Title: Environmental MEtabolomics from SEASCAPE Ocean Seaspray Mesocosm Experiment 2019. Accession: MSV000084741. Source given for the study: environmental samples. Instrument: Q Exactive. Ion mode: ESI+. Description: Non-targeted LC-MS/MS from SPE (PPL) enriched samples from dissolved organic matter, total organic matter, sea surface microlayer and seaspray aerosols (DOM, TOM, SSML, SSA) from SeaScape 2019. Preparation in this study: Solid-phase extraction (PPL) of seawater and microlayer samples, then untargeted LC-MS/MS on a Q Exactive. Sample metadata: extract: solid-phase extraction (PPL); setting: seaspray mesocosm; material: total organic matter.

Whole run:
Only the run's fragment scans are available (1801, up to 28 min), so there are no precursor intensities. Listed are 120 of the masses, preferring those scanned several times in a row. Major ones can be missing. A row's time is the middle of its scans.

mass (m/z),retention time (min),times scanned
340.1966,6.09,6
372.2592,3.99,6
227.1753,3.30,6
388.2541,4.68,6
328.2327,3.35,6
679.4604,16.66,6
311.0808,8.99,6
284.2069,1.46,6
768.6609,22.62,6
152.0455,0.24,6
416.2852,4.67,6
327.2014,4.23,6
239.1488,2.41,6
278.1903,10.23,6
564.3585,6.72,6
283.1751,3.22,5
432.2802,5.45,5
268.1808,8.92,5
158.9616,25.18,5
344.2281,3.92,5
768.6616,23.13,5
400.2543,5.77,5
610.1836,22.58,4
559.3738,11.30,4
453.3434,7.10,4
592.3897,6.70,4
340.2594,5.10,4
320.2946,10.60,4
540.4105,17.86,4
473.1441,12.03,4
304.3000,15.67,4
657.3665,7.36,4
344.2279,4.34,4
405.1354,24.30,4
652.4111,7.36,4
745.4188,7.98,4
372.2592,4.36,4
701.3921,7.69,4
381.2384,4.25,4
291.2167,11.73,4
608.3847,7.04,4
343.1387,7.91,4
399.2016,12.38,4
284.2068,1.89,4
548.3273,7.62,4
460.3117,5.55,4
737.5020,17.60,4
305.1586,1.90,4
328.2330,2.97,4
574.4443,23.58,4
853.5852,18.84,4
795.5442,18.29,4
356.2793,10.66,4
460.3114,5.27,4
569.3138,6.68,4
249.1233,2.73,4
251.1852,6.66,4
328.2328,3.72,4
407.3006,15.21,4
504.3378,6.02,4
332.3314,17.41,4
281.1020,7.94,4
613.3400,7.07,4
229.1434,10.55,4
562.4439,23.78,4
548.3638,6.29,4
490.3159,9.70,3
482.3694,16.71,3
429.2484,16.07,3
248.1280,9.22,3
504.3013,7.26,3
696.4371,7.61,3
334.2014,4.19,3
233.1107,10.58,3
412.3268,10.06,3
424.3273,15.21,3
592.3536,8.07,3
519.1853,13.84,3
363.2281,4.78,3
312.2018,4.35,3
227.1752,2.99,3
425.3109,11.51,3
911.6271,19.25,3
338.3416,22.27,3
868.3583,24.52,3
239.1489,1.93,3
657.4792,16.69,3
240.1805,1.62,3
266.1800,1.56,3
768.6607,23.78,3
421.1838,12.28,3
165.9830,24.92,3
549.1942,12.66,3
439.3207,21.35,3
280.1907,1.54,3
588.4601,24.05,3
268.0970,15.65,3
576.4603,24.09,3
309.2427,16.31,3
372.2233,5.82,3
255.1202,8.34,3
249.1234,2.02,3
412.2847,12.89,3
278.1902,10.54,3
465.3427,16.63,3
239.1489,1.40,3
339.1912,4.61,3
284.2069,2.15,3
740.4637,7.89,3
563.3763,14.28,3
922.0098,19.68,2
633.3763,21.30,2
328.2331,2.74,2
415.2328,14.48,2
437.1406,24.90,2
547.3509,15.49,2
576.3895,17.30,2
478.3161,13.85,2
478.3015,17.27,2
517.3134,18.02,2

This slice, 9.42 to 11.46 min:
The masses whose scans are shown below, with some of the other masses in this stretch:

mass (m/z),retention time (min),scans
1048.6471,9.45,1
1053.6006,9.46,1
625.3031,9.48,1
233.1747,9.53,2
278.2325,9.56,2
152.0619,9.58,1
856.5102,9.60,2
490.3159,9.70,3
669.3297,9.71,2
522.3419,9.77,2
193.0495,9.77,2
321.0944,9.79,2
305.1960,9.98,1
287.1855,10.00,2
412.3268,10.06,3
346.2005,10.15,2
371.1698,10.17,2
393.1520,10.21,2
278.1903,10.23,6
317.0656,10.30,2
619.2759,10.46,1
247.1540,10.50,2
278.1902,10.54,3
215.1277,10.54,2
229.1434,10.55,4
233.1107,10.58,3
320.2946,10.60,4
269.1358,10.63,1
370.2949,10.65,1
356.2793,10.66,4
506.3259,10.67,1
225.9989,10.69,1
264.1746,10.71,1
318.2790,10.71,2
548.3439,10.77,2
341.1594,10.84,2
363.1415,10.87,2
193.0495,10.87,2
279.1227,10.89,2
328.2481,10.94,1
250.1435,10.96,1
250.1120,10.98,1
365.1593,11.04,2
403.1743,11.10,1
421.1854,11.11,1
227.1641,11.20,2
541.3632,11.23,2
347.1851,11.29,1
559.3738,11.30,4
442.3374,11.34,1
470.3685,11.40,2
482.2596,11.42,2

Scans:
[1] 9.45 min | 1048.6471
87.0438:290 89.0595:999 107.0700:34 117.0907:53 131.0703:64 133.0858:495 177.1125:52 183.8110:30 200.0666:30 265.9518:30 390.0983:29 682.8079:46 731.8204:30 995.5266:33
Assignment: Assigned product ions: 133.0858 C6H13O3+, 89.0595 C4H9O2+. Tentatively OCCOCCOCCOCCOCCOCCOCCOCCOCCOCCOCCOCCOCCOCCOCCOCCOCCOCCOCCOCCOCCOCCOCCO (C46H94O24, [M+NH4]+). (p = 0.65).
Structure candidates for C46H94O24 [M+NH4]+, most likely first:
- OCCOCCOCCOCCOCCOCCOCCOCCOCCOCCOCCOCCOCCOCCOCCOCCOCCOCCOCCOCCOCCOCCOCCO: 65%
- other: 35%

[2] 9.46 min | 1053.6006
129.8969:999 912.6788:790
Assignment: Comes out with scan 1, and the two masses fit one molecule, C46H94O24, as [M+NH4]+ there and [M+Na]+ here. The ion is then C46H94NaO24+.

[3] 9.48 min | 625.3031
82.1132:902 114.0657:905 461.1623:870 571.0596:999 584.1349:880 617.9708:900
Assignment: Best ion formula, uncertain: C26H50NaO15+. This ion alone may not settle the call.

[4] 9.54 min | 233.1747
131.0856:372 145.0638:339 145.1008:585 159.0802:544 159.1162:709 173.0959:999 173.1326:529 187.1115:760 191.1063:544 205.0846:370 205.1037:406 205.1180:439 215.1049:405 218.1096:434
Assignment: No annotation.

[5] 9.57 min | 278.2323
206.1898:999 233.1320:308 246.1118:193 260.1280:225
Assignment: Best ion formula, uncertain: C14H32NO4+. (p = 0.51)

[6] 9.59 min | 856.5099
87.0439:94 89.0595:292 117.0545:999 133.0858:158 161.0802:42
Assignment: Assigned ions: 133.0858 C6H13O3+, 117.0545 C5H9O3+, 89.0595 C4H9O2+. Tentatively COC(=O)COCCOCCOCCOCCOCCOCCOCCOCCOCCOCCOCCOCCOCCOCCOCCOCCOCCO (C37H74O20, [M+NH4]+). (p = 0.52). Class: Carboxylic acids and derivatives.
Structure candidates for C37H74O20 [M+NH4]+, most likely first:
- COC(=O)COCCOCCOCCOCCOCCOCCOCCOCCOCCOCCOCCOCCOCCOCCOCCOCCOCCO: 52%
- O=C(O)CCOCCOCCOCCOCCOCCOCCOCCOCCOCCOCCOCCOCCOCCOCCOCCOCCOCCO: 7%
- other: 41%

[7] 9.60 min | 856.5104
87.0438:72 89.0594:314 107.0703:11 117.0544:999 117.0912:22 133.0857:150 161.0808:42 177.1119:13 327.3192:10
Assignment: Fragments: 133.0857 C6H13O3+, 117.0544 C5H9O3+, 89.0594 C4H9O2+, 87.0438 C4H7O2+. Tentatively COC(=O)COCCOCCOCCOCCOCCOCCOCCOCCOCCOCCOCCOCCOCCOCCOCCOCCOCCO (C37H74O20, [M+NH4]+). (p = 0.52).
Structure candidates for C37H74O20 [M+NH4]+, most likely first:
- COC(=O)COCCOCCOCCOCCOCCOCCOCCOCCOCCOCCOCCOCCOCCOCCOCCOCCOCCO: 52%
- O=C(O)CCOCCOCCOCCOCCOCCOCCOCCOCCOCCOCCOCCOCCOCCOCCOCCOCCOCCO: 7%
- other: 41%

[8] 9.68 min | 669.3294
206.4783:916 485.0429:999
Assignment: Best ion formula, uncertain: C28H54NaO16+. This ion alone may not settle the call.

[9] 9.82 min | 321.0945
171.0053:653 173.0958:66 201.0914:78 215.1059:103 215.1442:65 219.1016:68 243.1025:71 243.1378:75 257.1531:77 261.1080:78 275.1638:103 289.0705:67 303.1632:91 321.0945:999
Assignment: No annotation.

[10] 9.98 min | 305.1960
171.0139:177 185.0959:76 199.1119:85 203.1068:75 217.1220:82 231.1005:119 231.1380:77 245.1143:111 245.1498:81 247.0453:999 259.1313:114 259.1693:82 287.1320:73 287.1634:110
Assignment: Best ion formula, uncertain: C15H29O6+. This scan alone may not settle the call. Some main peaks are unassigned, so the spectrum may be mixed.

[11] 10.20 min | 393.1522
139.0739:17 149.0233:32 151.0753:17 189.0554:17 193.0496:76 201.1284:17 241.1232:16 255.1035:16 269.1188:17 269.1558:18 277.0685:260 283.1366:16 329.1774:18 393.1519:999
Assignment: Assigned product ions: 277.0685 C12H14NaO6+, 193.0496 C10H9O4+, 149.0233 C8H5O3+. Likely formula C18H26O8 ([M+Na]+, ion C18H26NaO8+). (p = 0.77)

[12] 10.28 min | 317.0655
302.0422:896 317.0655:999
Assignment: Composition C16H13O7+; not identified further. This scan alone may not settle the call. (p = 0.98)

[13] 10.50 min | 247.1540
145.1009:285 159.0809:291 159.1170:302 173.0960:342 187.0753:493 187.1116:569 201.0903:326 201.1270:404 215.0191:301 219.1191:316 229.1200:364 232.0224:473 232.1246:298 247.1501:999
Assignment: Composition C12H23O5+; not identified further. This ion alone may not settle the call.

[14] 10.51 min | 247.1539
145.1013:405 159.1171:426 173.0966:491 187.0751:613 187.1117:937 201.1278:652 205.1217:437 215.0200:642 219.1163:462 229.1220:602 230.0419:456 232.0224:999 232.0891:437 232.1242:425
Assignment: Composition C12H23O5+; not identified further. This ion alone may not settle the call.

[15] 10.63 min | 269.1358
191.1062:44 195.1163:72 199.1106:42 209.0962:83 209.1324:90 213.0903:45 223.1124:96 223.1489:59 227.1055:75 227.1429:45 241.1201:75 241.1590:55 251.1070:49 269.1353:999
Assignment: Probably not a sample metabolite as such: calcium adduct ion, CaC12H25N2S+. (p = 0.60)

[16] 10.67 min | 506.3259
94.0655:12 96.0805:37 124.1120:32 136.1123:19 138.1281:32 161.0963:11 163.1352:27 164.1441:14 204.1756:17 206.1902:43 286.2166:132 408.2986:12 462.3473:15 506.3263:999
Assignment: Low-mass fragments fit 138.1281 C9H16N+, 136.1123 C9H14N+, 124.1120 C8H14N+, 96.0805 C6H10N+, 94.0655 C6H8N+.

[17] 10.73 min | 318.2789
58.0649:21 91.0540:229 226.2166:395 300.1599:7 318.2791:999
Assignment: Fragments: 226.2166 C14H28NO+, 91.0540 C7H7+, 58.0649 C3H8N+. Likely formula C21H36NO ([M]+, ion C21H36NO+). (p = 0.88).
Structure candidates for C21H36NO [M]+, most likely first:
- CC(=O)CCCCCCCCCC[N+](C)(C)Cc1ccccc1 (in silico): 23%
- other: 77%

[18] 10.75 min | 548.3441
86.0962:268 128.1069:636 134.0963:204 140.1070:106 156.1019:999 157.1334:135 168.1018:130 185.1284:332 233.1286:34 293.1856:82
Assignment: Assigned ions: 156.1019 C8H14NO2+, 128.1069 C7H14NO+. Best ion formula, uncertain: C28H46N5O6+. (p = 0.57)

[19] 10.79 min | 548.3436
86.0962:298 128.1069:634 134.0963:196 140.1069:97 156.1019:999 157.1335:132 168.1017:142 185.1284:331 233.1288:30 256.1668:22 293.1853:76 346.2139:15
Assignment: Peaks explained: 156.1019 C8H14NO2+, 128.1069 C7H14NO+. Best ion formula, uncertain: C28H46N5O6+. (p = 0.57)

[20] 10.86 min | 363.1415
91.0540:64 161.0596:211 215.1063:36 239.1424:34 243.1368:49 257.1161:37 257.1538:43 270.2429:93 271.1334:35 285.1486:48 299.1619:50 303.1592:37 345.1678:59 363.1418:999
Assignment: Likely formula C17H24O7 ([M+Na]+, ion C17H24NaO7+). (p = 0.89) Class: Benzene and substituted derivatives. This ion alone may not settle the call.

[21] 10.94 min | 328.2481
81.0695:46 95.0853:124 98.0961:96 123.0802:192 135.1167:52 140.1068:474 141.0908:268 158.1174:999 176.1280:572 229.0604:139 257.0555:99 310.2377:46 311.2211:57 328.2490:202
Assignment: Fragment formulas: 176.1280 C8H18NO3+, 158.1174 C8H16NO2+, 140.1068 C8H14NO+. Level 3: C18H33NO4 | [M+H]+ | CC(C)CC1NC(=O)CCCCCCCC(C)OC(=O)CC1O or isomer

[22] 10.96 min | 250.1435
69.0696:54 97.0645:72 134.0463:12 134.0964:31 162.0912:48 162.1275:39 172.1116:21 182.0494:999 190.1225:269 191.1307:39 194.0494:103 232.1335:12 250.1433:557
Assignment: Precursor loses C2H4O2 to 190.1225. Fragments: 190.1225 C12H16NO+, 97.0645 C6H9O+, 69.0696 C5H9+. Composition C14H20NO3+; not identified further.

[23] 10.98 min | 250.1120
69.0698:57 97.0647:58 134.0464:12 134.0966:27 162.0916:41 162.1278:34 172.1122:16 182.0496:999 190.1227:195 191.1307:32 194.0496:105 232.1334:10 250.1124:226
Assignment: Precursor loses C4H8 to 194.0496, C5H8 to 182.0496. Fragment formulas: 194.0496 C7H8N5S+, 182.0496 C6H8N5S+, 69.0698 C5H9+. Likely N-(3-methylbut-2-enyl)-2-methylsulfanyl-7H-purin-6-amine, CSc1nc(NCC=C(C)C)c2[nH]cnc2n1 (C11H15N5S, [M+H]+). (p = 0.76).
Structure candidates for C11H15N5S [M+H]+, most likely first:
- N-(3-methylbut-2-enyl)-2-methylsulfanyl-7H-purin-6-amine, CSc1nc(NCC=C(C)C)c2[nH]cnc2n1: 76%
- other: 24%

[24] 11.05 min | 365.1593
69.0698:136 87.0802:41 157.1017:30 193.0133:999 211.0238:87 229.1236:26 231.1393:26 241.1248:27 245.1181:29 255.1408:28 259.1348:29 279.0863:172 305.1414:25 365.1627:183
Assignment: Fragment formulas: 279.0863 C14H15O6+, 211.0238 C9H7O6+, 193.0133 C9H5O5+, 69.0698 C5H9+. Best ion formula, uncertain: C19H25O7+. (p = 0.83)

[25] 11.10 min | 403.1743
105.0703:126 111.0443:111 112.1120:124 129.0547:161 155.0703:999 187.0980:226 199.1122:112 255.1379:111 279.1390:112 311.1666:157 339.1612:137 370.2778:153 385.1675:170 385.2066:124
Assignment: Fragment formulas: 199.1122 C14H15O+, 155.0703 C8H11O3+, 129.0547 C6H9O3+, 105.0703 C8H9+. Best ion formula, uncertain: C22H27O7+. (p = 0.82)

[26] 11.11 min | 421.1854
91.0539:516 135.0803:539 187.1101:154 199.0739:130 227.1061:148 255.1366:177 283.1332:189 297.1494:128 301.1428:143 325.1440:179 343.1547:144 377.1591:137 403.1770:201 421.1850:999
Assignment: Assigned ions: 135.0803 C9H11O+, 91.0539 C7H7+. Likely formula C22H28O8 ([M+H]+, ion C22H29O8+). (p = 0.92)

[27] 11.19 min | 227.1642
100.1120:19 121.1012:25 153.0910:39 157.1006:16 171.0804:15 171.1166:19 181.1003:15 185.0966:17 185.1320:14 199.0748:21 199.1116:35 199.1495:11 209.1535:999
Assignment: Composition C13H23O3+; not identified further. (p = 1.00)

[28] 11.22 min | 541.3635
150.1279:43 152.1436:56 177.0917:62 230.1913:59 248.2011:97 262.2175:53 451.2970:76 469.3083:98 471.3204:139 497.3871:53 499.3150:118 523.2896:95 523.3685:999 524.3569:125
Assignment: Precursor loses C3H6 to 499.3150. Best ion formula, uncertain: C32H49N2O5+. This scan alone may not settle the call.

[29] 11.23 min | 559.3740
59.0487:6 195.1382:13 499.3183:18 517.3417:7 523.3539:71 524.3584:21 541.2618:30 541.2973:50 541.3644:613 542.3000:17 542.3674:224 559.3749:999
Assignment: Precursor loses H2O to 541.3644, 2 H2O to 523.3539. Peaks explained: 541.3644 C32H49N2O5+, 523.3539 C32H47N2O4+. Best ion formula, uncertain: C32H51N2O6+. (p = 0.57).
Structure candidates for C32H50N2O6 [M+H]+, most likely first:
- CC1CC(C)CC(C)C(O)C(C#N)=CC=CCC(C2CCCC2C(=O)N2CCOCC2)OC(=O)CC(O)C(C)C1: 12%
- CC1(C)CC(C(CC(=O)O)NC(=O)CON=C2C=C3CCC4C(CCC5(C)C4CCC5(C)O)C3(C)CC2)CCO1: 4%
- other: 84%

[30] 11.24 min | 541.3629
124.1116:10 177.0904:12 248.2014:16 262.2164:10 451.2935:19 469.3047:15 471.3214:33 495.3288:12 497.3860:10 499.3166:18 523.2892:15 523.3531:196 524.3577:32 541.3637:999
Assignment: Fragment formulas: 523.3531 C32H47N2O4+, 471.3214 C28H43N2O4+. Best ion formula, uncertain: C32H49N2O5+. (p = 0.81)

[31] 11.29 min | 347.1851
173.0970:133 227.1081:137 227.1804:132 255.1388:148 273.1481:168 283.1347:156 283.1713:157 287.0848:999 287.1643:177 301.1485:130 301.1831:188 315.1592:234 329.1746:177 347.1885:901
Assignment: Precursor loses H2O to 329.1746, CH4O to 315.1592, C2H4O2 to 287.1643.

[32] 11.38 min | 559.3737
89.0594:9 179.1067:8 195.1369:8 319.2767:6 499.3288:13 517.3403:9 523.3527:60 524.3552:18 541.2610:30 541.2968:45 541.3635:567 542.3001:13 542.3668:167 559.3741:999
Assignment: Precursor loses H2O to 541.3635, 2 H2O to 523.3527. Assigned ions: 541.3635 C32H49N2O5+, 523.3527 C32H47N2O4+. Best ion formula, uncertain: C32H51N2O6+. (p = 0.57).
Structure candidates for C32H50N2O6 [M+H]+, most likely first:
- CC1CC(C)CC(C)C(O)C(C#N)=CC=CCC(C2CCCC2C(=O)N2CCOCC2)OC(=O)CC(O)C(C)C1: 12%
- CC1(C)CC(C(CC(=O)O)NC(=O)CON=C2C=C3CCC4C(CCC5(C)C4CCC5(C)O)C3(C)CC2)CCO1: 4%
- other: 84%

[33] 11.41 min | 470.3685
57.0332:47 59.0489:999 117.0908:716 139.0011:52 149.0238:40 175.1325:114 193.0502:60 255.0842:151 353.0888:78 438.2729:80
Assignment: Fragments: 175.1325 C9H19O3+, 117.0908 C6H13O2+, 59.0489 C3H7O+, 57.0332 C3H5O+. Likely formula C23H48O8 ([M+NH4]+, ion C23H52NO8+). (p = 0.94).
Structure candidates for C23H48O8 [M+NH4]+, most likely first:
- CCOC(C)COC(C)COC(C)COC(C)COC(C)COC(C)COC(C)CO: 24%
- CCOCC(C)OCC(C)OCC(C)OCC(C)OCC(C)OCC(C)OCC(C)O: 15%
- other: 61%

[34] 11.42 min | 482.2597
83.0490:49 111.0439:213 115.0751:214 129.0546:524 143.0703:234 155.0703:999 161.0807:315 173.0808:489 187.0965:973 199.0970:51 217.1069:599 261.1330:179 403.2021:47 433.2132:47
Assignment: Fragment formulas: 217.1069 C10H17O5+, 187.0965 C9H15O4+, 155.0703 C8H11O3+. Likely formula C21H36O11 ([M+NH4]+, ion C21H40NO11+). (p = 0.94)

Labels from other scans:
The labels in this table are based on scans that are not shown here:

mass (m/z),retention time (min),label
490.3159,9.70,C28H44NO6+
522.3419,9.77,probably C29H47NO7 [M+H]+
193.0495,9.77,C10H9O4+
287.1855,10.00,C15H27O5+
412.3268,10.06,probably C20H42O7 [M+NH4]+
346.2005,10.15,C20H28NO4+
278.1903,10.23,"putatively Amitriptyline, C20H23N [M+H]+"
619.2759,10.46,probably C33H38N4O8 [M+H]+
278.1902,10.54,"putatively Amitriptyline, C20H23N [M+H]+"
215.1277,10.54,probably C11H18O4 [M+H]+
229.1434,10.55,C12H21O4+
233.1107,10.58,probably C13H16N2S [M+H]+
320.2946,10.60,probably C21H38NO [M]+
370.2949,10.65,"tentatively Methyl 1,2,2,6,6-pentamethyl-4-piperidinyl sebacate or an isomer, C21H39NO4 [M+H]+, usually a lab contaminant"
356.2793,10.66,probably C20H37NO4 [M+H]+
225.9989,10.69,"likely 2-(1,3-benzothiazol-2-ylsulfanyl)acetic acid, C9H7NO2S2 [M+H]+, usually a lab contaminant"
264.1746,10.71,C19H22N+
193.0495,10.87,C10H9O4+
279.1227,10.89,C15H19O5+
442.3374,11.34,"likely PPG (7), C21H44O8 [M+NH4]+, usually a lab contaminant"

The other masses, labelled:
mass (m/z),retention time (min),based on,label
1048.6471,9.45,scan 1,"tentatively OCCOCCOCCOCCOCCOCCOCCOCCOCCOCCOCCOCCOCCOCCOCCOCCOCCOCCOCCOCCOCCOCCOCCO, C46H94O24 [M+NH4]+, usually a lab contaminant"
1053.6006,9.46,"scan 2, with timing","probably [M+Na]+ of the molecule that gives 1048.6471 (C46H94O24), usually a lab contaminant"
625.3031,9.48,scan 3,tentatively C26H50NaO15+
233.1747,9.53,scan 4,not assigned
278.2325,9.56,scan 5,tentatively C14H32NO4+
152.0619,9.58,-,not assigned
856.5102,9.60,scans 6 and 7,"tentatively COC(=O)COCCOCCOCCOCCOCCOCCOCCOCCOCCOCCOCCOCCOCCOCCOCCOCCOCCO, C37H74O20 [M+NH4]+, usually a lab contaminant"
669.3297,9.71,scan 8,tentatively C28H54NaO16+
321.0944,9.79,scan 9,not assigned
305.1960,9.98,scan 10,tentatively C15H29O6+ (the spectrum may be mixed)
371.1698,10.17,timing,probably [M+H]+ of the molecule that gives 393.1520 (C18H26O8)
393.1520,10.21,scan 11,probably C18H26O8 [M+Na]+
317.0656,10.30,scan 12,probably C16H13O7+
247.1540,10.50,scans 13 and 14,probably C12H23O5+
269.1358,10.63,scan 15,probably a calcium adduct ion
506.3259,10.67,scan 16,not assigned
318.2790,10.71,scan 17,probably C21H36NO [M]+
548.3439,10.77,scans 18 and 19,tentatively C28H46N5O6+
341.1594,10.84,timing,probably [M+H]+ of the molecule that gives 363.1415 (C17H24O7)
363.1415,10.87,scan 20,probably C17H24O7 [M+Na]+
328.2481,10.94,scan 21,"tentatively CC(C)CC1NC(=O)CCCCCCCC(C)OC(=O)CC1O or an isomer, C18H33NO4 [M+H]+"
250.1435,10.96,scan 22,probably C14H20NO3+
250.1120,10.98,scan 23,"likely N-(3-methylbut-2-enyl)-2-methylsulfanyl-7H-purin-6-amine, C11H15N5S [M+H]+"
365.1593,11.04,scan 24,tentatively C19H25O7+
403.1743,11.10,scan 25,tentatively C22H27O7+
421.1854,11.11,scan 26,probably C22H28O8 [M+H]+
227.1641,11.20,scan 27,C13H23O3+
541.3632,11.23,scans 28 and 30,tentatively C32H49N2O5+
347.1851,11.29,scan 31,not assigned
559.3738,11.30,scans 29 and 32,tentatively C32H51N2O6+
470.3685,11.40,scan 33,probably C23H48O8 [M+NH4]+
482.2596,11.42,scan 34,probably C21H36O11 [M+NH4]+

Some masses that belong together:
- At 9.45 min, 2 masses probably come from one molecule, tentatively OCCOCCOCCOCCOCCOCCOCCOCCOCCOCCOCCOCCOCCOCCOCCOCCOCCOCCOCCOCCOCCOCCOCCO (C46H94O24), usually a lab contaminant: 1048.6471 [M+NH4]+ and 1053.6006 [M+Na]+.
- At 10.21 min, 2 masses probably come from one molecule, C18H26O8: 393.1520 [M+Na]+ and 371.1698 [M+H]+.
- At 10.87 min, 2 masses probably come from one molecule, C17H24O7: 363.1415 [M+Na]+ and 341.1594 [M+H]+.